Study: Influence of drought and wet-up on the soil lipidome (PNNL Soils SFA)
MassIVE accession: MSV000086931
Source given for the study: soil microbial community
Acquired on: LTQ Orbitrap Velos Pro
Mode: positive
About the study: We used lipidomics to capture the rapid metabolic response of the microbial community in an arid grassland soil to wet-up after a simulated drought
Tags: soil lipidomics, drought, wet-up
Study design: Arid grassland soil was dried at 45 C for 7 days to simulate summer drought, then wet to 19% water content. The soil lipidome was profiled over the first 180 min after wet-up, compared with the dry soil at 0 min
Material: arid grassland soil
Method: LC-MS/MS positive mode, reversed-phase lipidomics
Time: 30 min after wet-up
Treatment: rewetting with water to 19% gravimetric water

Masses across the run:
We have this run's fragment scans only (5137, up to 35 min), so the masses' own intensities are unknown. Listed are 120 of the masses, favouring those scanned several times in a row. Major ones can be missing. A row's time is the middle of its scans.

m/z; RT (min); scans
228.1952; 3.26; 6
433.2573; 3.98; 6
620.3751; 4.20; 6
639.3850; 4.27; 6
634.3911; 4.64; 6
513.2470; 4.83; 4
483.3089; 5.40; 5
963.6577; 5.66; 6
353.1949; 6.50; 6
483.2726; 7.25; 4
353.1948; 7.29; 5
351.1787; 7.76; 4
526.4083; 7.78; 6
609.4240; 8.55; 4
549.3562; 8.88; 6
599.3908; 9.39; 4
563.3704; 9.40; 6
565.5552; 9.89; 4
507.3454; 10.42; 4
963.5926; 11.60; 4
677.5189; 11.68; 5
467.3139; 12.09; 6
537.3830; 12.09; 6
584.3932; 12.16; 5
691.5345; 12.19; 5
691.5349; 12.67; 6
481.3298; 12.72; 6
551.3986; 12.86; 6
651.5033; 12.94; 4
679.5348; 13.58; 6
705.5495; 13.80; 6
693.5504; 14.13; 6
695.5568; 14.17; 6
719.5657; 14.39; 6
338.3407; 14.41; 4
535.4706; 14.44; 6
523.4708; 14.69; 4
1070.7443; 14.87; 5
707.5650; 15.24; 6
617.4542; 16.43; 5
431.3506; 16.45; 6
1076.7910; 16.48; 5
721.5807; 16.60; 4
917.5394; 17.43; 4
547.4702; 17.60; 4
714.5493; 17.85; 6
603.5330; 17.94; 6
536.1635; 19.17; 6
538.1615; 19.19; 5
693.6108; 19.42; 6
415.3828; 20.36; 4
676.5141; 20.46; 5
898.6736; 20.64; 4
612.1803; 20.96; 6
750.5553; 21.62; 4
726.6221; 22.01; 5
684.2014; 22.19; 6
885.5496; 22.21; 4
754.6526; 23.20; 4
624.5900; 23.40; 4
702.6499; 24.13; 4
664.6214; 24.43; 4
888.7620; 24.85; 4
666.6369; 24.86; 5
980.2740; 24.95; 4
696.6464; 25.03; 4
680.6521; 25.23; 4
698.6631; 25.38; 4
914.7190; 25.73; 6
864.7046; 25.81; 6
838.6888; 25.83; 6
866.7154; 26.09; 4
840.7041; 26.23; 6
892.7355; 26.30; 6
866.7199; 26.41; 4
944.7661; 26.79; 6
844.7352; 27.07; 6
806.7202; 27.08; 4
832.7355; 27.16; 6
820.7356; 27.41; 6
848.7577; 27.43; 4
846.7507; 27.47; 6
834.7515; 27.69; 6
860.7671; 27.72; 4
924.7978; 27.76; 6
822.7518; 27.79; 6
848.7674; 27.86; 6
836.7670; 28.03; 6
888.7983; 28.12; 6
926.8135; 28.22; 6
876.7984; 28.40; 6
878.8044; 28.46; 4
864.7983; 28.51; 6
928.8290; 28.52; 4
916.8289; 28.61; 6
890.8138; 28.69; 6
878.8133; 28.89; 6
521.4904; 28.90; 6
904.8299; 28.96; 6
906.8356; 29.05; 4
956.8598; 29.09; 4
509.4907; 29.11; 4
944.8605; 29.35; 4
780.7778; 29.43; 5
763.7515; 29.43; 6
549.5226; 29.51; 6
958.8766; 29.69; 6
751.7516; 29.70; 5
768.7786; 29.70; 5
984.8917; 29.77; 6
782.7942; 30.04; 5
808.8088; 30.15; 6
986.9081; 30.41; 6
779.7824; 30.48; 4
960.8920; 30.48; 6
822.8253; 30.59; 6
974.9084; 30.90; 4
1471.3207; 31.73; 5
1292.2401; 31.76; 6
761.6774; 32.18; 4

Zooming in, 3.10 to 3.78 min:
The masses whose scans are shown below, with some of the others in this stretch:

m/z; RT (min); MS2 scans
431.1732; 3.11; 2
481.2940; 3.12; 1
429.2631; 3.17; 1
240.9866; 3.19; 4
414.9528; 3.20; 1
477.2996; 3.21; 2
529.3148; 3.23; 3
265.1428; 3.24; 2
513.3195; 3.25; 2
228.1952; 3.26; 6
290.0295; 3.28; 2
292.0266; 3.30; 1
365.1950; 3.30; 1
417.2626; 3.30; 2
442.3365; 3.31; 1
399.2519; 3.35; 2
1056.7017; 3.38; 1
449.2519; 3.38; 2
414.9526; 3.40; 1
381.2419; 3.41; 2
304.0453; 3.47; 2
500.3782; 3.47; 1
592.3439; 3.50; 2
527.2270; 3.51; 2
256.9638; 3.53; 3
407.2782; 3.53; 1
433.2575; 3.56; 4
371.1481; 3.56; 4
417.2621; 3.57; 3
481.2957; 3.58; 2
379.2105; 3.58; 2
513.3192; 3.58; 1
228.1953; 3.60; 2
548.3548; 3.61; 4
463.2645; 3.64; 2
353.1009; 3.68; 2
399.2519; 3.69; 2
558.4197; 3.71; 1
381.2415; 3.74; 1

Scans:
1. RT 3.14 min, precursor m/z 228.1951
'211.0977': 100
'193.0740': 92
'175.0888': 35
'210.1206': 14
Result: The ion is C13H26NO2+. A better scan would help confirm this. Some main peaks are unassigned, so the spectrum may be mixed.

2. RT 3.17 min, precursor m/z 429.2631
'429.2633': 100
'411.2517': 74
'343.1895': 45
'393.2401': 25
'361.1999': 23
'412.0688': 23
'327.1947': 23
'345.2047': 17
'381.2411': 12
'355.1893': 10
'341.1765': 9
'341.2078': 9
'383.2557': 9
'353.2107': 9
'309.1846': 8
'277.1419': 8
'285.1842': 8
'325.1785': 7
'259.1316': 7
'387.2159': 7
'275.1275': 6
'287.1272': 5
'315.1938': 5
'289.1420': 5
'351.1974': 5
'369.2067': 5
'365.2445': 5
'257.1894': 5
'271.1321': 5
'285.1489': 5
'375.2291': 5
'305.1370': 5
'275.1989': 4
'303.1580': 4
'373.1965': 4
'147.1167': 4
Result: The ion is C26H37O5+. Confidence 0.97.
Annotated peaks:
147.1167: C11H15+
257.1894: C18H25O+ (loss of C8H12O4)
259.1316: C16H19O3+ (loss of C10H18O2)
271.1321: C17H19O3+ (loss of C9H18O2)
275.1275: C16H19O4+ (loss of C10H18O)
275.1989: C18H27O2+ (loss of C8H10O3)
277.1419: C16H21O4+ (loss of C10H16O)
285.1489: C18H21O3+ (loss of C8H16O2)
285.1842: C19H25O2+ (loss of C7H12O3)
287.1272: C17H19O4+ (loss of C9H18O)
289.1420: C17H21O4+ (loss of C9H16O)
303.1580: C18H23O4+ (loss of C8H14O)
305.1370: C17H21O5+ (loss of C9H16)
309.1846: C21H25O2+ (loss of C5H12O3)
315.1938: C20H27O3+ (loss of C6H10O2)
325.1785: C21H25O3+ (loss of C5H12O2)
327.1947: C21H27O3+ (loss of C5H10O2)
343.1895: C21H27O4+ (loss of C5H10O)
345.2047: C21H29O4+ (loss of C5H8O)
353.2107: C23H29O3+ (loss of C3H8O2)
355.1893: C22H27O4+ (loss of C4H10O)
361.1999: C21H29O5+ (loss of C5H8)
365.2445: C25H33O2+ (loss of CH2O2 + H2O)
369.2067: C23H29O4+ (loss of C3H8O)
375.2291: C26H31O2+ (loss of 3 H2O)
381.2411: C25H33O3+ (loss of CH4O2)
383.2557: C25H35O3+ (loss of CH2O2)
387.2159: C23H31O5+ (loss of C3H6)
393.2401: C26H33O3+ (loss of 2 H2O)
411.2517: C26H35O4+ (loss of H2O)
429.2633: precursor

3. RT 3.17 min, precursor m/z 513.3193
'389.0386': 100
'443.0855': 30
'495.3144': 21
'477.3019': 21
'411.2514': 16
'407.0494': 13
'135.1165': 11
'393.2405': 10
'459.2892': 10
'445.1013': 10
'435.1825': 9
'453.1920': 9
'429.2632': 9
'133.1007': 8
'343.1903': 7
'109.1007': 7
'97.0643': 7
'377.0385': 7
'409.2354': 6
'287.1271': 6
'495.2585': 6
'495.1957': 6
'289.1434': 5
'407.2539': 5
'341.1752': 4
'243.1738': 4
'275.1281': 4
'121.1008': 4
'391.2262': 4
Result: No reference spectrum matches. No confident formula. Mass differences fit 3 H2O to 459.2892. Low-mass fragments fit 135.1165 C10H15+, 133.1007 C10H13+, 109.1007 C8H13+.

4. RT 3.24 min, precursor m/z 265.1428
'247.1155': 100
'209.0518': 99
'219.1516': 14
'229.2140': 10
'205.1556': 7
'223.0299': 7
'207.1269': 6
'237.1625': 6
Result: The ion is C15H21O4+. A better scan would help confirm this. Some main peaks are unassigned, so the spectrum may be mixed.

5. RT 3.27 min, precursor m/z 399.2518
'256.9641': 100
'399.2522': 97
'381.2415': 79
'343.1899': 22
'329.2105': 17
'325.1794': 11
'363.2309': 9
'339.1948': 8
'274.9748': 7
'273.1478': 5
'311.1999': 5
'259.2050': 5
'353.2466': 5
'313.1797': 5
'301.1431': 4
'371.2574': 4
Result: Ion C25H35O4+, likely [M+H]+ of C25H34O4; structure open. Confidence 0.75.
Annotated peaks:
259.2050: C18H27O+ (loss of C7H8O3)
273.1478: C17H21O3+ (loss of C8H14O)
301.1431: C18H21O4+ (loss of C7H14)
311.1999: C21H27O2+ (loss of C4H8O2)
313.1797: C20H25O3+ (loss of C5H10O)
325.1794: C21H25O3+ (loss of C4H10O)
329.2105: C21H29O3+ (loss of C4H6O)
339.1948: C22H27O3+ (loss of C3H8O)
343.1899: C21H27O4+ (loss of C4H8)
353.2466: C24H33O2+ (loss of CH2O2)
363.2309: C25H31O2+ (loss of 2 H2O)
371.2574: C24H35O3+ (loss of CO)
381.2415: C25H33O3+ (loss of H2O)
399.2522: precursor
Ranked candidates for C25H34O4 [M+H]+:
0.14 C=C(C)C1CC23C(=O)C(C(=O)C(C)C)=C(O)C(CC=C(C)C)(CC2C1(C)C)C3=O
0.05 CC(C)=CCC1(CC=C(C)C)C(=O)C(C(=O)C(C)C)=C(O)C2=C1OC(C)(C)C=C2
0.81 none of these

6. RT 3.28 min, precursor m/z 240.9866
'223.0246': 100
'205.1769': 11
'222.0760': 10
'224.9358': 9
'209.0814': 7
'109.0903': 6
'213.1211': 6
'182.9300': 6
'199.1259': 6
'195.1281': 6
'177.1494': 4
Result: Likely inorganic or metal-containing ion. A better scan would help confirm this. Confidence 0.78.

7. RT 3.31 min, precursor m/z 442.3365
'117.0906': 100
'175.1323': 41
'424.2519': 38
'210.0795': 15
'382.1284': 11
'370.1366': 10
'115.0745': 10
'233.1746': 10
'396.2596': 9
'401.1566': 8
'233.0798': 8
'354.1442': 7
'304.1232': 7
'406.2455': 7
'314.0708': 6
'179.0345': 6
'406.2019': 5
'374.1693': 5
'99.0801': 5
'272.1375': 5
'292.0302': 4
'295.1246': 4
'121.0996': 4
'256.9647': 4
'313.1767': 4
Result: Likely PPG (7), CC(O)COC(C)COC(C)COC(C)COC(C)COC(C)COC(C)CO (C21H44O8, [M+NH4]+). Confidence 0.73. Class: Organooxygen compounds.
Annotated peaks:
99.0801: C6H11O+
115.0745: C6H11O2+
117.0906: C6H13O2+
175.1323: C9H19O3+
233.1746: C12H25O4+
Ranked candidates for C21H44O8 [M+NH4]+:
0.73 PPG (7), CC(O)COC(C)COC(C)COC(C)COC(C)COC(C)COC(C)CO
0.27 none of these

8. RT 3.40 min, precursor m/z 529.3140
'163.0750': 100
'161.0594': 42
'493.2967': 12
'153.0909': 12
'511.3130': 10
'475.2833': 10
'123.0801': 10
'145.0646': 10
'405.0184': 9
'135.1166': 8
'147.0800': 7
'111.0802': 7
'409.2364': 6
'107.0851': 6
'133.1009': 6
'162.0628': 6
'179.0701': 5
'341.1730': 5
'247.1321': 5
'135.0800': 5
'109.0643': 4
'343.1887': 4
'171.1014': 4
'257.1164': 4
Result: Tentative composition C31H45O7+. A better scan would help confirm this. Confidence 0.77.
Annotated peaks:
107.0851: C8H11+
109.0643: C7H9O+
111.0802: C7H11O+
123.0801: C8H11O+
133.1009: C10H13+
135.0800: C9H11O+
135.1166: C10H15+
145.0646: C10H9O+
147.0800: C10H11O+
153.0909: C9H13O2+
161.0594: C10H9O2+
163.0750: C10H11O2+
171.1014: C9H15O3+
179.0701: C10H11O3+
247.1321: C15H19O3+
257.1164: C16H17O3+
341.1730: C21H25O4+ (loss of C10H20O3)
343.1887: C21H27O4+ (loss of C10H18O3)
409.2364: C26H33O4+ (loss of C5H12O3)
475.2833: C31H39O4+ (loss of 3 H2O)

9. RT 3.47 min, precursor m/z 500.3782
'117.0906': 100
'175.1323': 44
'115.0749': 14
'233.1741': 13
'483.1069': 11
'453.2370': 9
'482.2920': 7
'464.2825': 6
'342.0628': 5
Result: Likely PPG (8), CC(O)COC(C)COC(C)COC(C)COC(C)COC(C)COC(C)COC(C)CO (C24H50O9, [M+NH4]+). Confidence 0.87. Class: Organooxygen compounds.
Annotated peaks:
115.0749: C6H11O2+
117.0906: C6H13O2+
175.1323: C9H19O3+
233.1741: C12H25O4+
Ranked candidates for C24H50O9 [M+NH4]+:
0.87 PPG (8), CC(O)COC(C)COC(C)COC(C)COC(C)COC(C)COC(C)COC(C)CO
0.13 none of these

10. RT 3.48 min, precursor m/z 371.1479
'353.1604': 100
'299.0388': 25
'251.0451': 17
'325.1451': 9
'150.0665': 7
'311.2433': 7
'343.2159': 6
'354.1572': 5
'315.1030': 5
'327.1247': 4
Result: The ion is C21H23O6+. A better scan would help confirm this. Some main peaks are unassigned, so the spectrum may be mixed.

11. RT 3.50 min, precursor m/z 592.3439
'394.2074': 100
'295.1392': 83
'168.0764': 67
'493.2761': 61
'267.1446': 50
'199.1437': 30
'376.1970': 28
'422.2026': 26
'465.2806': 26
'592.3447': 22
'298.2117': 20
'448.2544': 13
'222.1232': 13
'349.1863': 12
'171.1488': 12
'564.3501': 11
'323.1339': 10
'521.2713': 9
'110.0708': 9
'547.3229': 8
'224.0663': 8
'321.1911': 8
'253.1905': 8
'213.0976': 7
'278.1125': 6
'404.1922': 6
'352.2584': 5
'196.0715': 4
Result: Tentative composition C28H46N7O7+. Confidence 0.68.
Annotated peaks:
110.0708: C5H8N3+
168.0764: C7H10N3O2+
171.1488: C9H19N2O+
196.0715: C8H10N3O3+
199.1437: C10H19N2O2+
213.0976: C8H13N4O3+
222.1232: C11H16N3O2+
253.1905: C14H25N2O2+
267.1446: C12H19N4O3+
295.1392: C13H19N4O4+
298.2117: C15H28N3O3+
323.1339: C14H19N4O5+
349.1863: C17H25N4O4+
352.2584: C19H34N3O3+
376.1970: C18H26N5O4+
394.2074: C18H28N5O5+ (loss of C10H18N2O2)
404.1922: C19H26N5O5+ (loss of C9H20N2O2)
422.2026: C19H28N5O6+ (loss of C9H18N2O)
448.2544: C22H34N5O5+ (loss of C6H12N2O2)
465.2806: C22H37N6O5+ (loss of C6H9NO2)
493.2761: C23H37N6O6+ (loss of C5H9NO)
521.2713: C24H37N6O7+ (loss of C4H9N)
547.3229: C27H43N6O6+ (loss of CH3NO)
564.3501: C27H46N7O6+ (loss of CO)
592.3447: precursor
Ranked candidates for C28H45N7O7 [M+H]+:
0.10 CC(C)C1NC(=O)C(Cc2cnc[nH]2)NC(=O)COC(=O)C(C(C)C)NC(=O)C(C(C)C)NC(=O)C(C(C)C)NC1=O (in silico)
0.90 none of these

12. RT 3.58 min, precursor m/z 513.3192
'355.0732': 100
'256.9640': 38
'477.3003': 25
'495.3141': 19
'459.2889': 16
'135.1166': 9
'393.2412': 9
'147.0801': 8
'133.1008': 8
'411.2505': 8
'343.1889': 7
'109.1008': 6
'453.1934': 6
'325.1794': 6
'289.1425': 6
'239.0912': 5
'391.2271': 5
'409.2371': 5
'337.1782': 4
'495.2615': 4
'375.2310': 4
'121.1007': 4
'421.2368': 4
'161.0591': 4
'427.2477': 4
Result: Ion C31H45O6+, likely [M+H]+ of C31H44O6; structure open. Some main peaks are unassigned, so the spectrum may be mixed.

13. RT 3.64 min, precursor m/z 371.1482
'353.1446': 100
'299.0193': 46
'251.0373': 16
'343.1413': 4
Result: The ion is C21H23O6+. A better scan would help confirm this. Some main peaks are unassigned, so the spectrum may be mixed.

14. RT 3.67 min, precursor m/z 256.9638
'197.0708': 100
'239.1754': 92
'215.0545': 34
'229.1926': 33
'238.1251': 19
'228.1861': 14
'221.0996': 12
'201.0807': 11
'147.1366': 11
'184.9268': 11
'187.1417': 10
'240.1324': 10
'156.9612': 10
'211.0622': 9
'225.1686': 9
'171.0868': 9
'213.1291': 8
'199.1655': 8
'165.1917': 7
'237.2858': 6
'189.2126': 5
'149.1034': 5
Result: Likely inorganic or metal-containing ion. A better scan would help confirm this. Confidence 0.78.

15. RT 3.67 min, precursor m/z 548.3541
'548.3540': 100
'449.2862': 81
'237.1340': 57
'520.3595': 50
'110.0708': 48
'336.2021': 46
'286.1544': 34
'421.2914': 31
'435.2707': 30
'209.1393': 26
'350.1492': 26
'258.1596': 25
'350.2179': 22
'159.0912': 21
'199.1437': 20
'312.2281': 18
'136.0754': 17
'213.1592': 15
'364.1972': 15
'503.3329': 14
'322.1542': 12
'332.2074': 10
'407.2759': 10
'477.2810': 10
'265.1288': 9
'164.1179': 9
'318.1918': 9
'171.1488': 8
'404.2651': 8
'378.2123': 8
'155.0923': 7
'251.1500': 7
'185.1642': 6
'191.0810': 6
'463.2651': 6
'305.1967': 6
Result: Ion C27H46N7O5+, likely [M+H]+ of C27H45N7O5; structure open. Confidence 0.80. Class: Carboxylic acids and derivatives.
Annotated peaks:
110.0708: C5H8N3+
136.0754: C8H10NO+
155.0923: C6H11N4O+
159.0912: C10H11N2+
164.1179: C9H14N3+
171.1488: C9H19N2O+
185.1642: C10H21N2O+
191.0810: C10H11N2O2+
199.1437: C10H19N2O2+
209.1393: C10H17N4O+
213.1592: C11H21N2O2+
237.1340: C11H17N4O2+
251.1500: C12H19N4O2+
258.1596: C15H20N3O+
265.1288: C12H17N4O3+
286.1544: C16H20N3O2+
305.1967: C16H25N4O2+
312.2281: C16H30N3O3+
318.1918: C16H24N5O2+
332.2074: C17H26N5O2+
336.2021: C16H26N5O3+
350.2179: C17H28N5O3+ (loss of C10H18N2O2)
364.1972: C17H26N5O4+ (loss of C10H20N2O)
378.2123: C18H28N5O4+ (loss of C9H18N2O)
404.2651: C21H34N5O3+ (loss of C6H12N2O2)
435.2707: C21H35N6O4+ (loss of C6H11NO)
449.2862: C22H37N6O4+ (loss of C5H9NO)
463.2651: C22H35N6O5+ (loss of C5H11N)
477.2810: C23H37N6O5+ (loss of C4H9N)
503.3329: C26H43N6O4+ (loss of CH3NO)
520.3595: C26H46N7O4+ (loss of CO)
548.3540: precursor

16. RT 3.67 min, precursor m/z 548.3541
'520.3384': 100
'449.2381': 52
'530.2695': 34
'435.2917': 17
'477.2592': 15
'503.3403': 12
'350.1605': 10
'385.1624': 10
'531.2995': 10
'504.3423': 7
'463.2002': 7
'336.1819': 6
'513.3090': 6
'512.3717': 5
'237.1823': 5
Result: Tentative composition C27H46N7O5+. A better scan would help confirm this.

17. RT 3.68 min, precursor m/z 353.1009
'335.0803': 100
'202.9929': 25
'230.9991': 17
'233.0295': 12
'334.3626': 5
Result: The ion is C20H17O6+. A better scan would help confirm this. Some main peaks are unassigned, so the spectrum may be mixed.

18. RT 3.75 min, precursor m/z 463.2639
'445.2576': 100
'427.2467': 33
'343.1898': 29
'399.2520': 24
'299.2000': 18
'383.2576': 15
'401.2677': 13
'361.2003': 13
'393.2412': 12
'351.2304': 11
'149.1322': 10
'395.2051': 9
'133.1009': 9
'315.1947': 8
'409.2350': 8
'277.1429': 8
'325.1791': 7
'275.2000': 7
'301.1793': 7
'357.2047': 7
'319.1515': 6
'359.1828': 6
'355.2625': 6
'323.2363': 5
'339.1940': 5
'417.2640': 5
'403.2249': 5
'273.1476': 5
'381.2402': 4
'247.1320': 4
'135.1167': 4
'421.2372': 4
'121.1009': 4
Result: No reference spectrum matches. No confident formula. Low-mass fragments fit 149.1322 C11H17+, 133.1009 C10H13+.

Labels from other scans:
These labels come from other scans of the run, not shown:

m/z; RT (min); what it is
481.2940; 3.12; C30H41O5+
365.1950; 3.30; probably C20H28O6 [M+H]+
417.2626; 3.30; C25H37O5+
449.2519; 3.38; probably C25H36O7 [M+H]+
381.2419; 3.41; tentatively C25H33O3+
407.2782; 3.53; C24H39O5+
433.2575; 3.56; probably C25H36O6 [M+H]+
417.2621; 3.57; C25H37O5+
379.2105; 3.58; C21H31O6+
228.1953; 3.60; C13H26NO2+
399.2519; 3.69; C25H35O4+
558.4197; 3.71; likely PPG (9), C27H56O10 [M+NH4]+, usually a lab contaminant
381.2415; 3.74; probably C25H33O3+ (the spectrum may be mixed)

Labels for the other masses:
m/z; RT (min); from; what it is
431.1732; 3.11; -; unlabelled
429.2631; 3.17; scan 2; C26H37O5+
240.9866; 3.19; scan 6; probably an inorganic or metal-containing ion
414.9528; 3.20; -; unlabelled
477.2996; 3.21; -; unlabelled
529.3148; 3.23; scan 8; tentatively C31H45O7+
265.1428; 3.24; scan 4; probably C15H21O4+ (the spectrum may be mixed)
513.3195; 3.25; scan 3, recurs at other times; unlabelled (perhaps background, or a peak's tail)
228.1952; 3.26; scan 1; probably C13H26NO2+ (the spectrum may be mixed)
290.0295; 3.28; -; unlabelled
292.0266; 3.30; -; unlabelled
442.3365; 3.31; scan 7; likely PPG (7), C21H44O8 [M+NH4]+, usually a lab contaminant
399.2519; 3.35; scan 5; probably C25H34O4 [M+H]+
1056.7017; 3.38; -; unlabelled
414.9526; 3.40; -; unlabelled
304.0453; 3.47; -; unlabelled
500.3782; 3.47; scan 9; likely PPG (8), C24H50O9 [M+NH4]+, usually a lab contaminant
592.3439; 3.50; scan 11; tentatively C28H46N7O7+
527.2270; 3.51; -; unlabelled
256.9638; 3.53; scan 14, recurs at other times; probably an inorganic or metal-containing ion (perhaps background, or a peak's tail)
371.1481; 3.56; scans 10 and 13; probably C21H23O6+ (the spectrum may be mixed)
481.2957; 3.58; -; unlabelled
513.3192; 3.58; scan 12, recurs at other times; probably C31H44O6 [M+H]+ (the spectrum may be mixed) (perhaps background, or a peak's tail)
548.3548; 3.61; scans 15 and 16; probably C27H45N7O5 [M+H]+
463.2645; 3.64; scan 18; unlabelled
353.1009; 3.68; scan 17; probably C20H17O6+ (the spectrum may be mixed)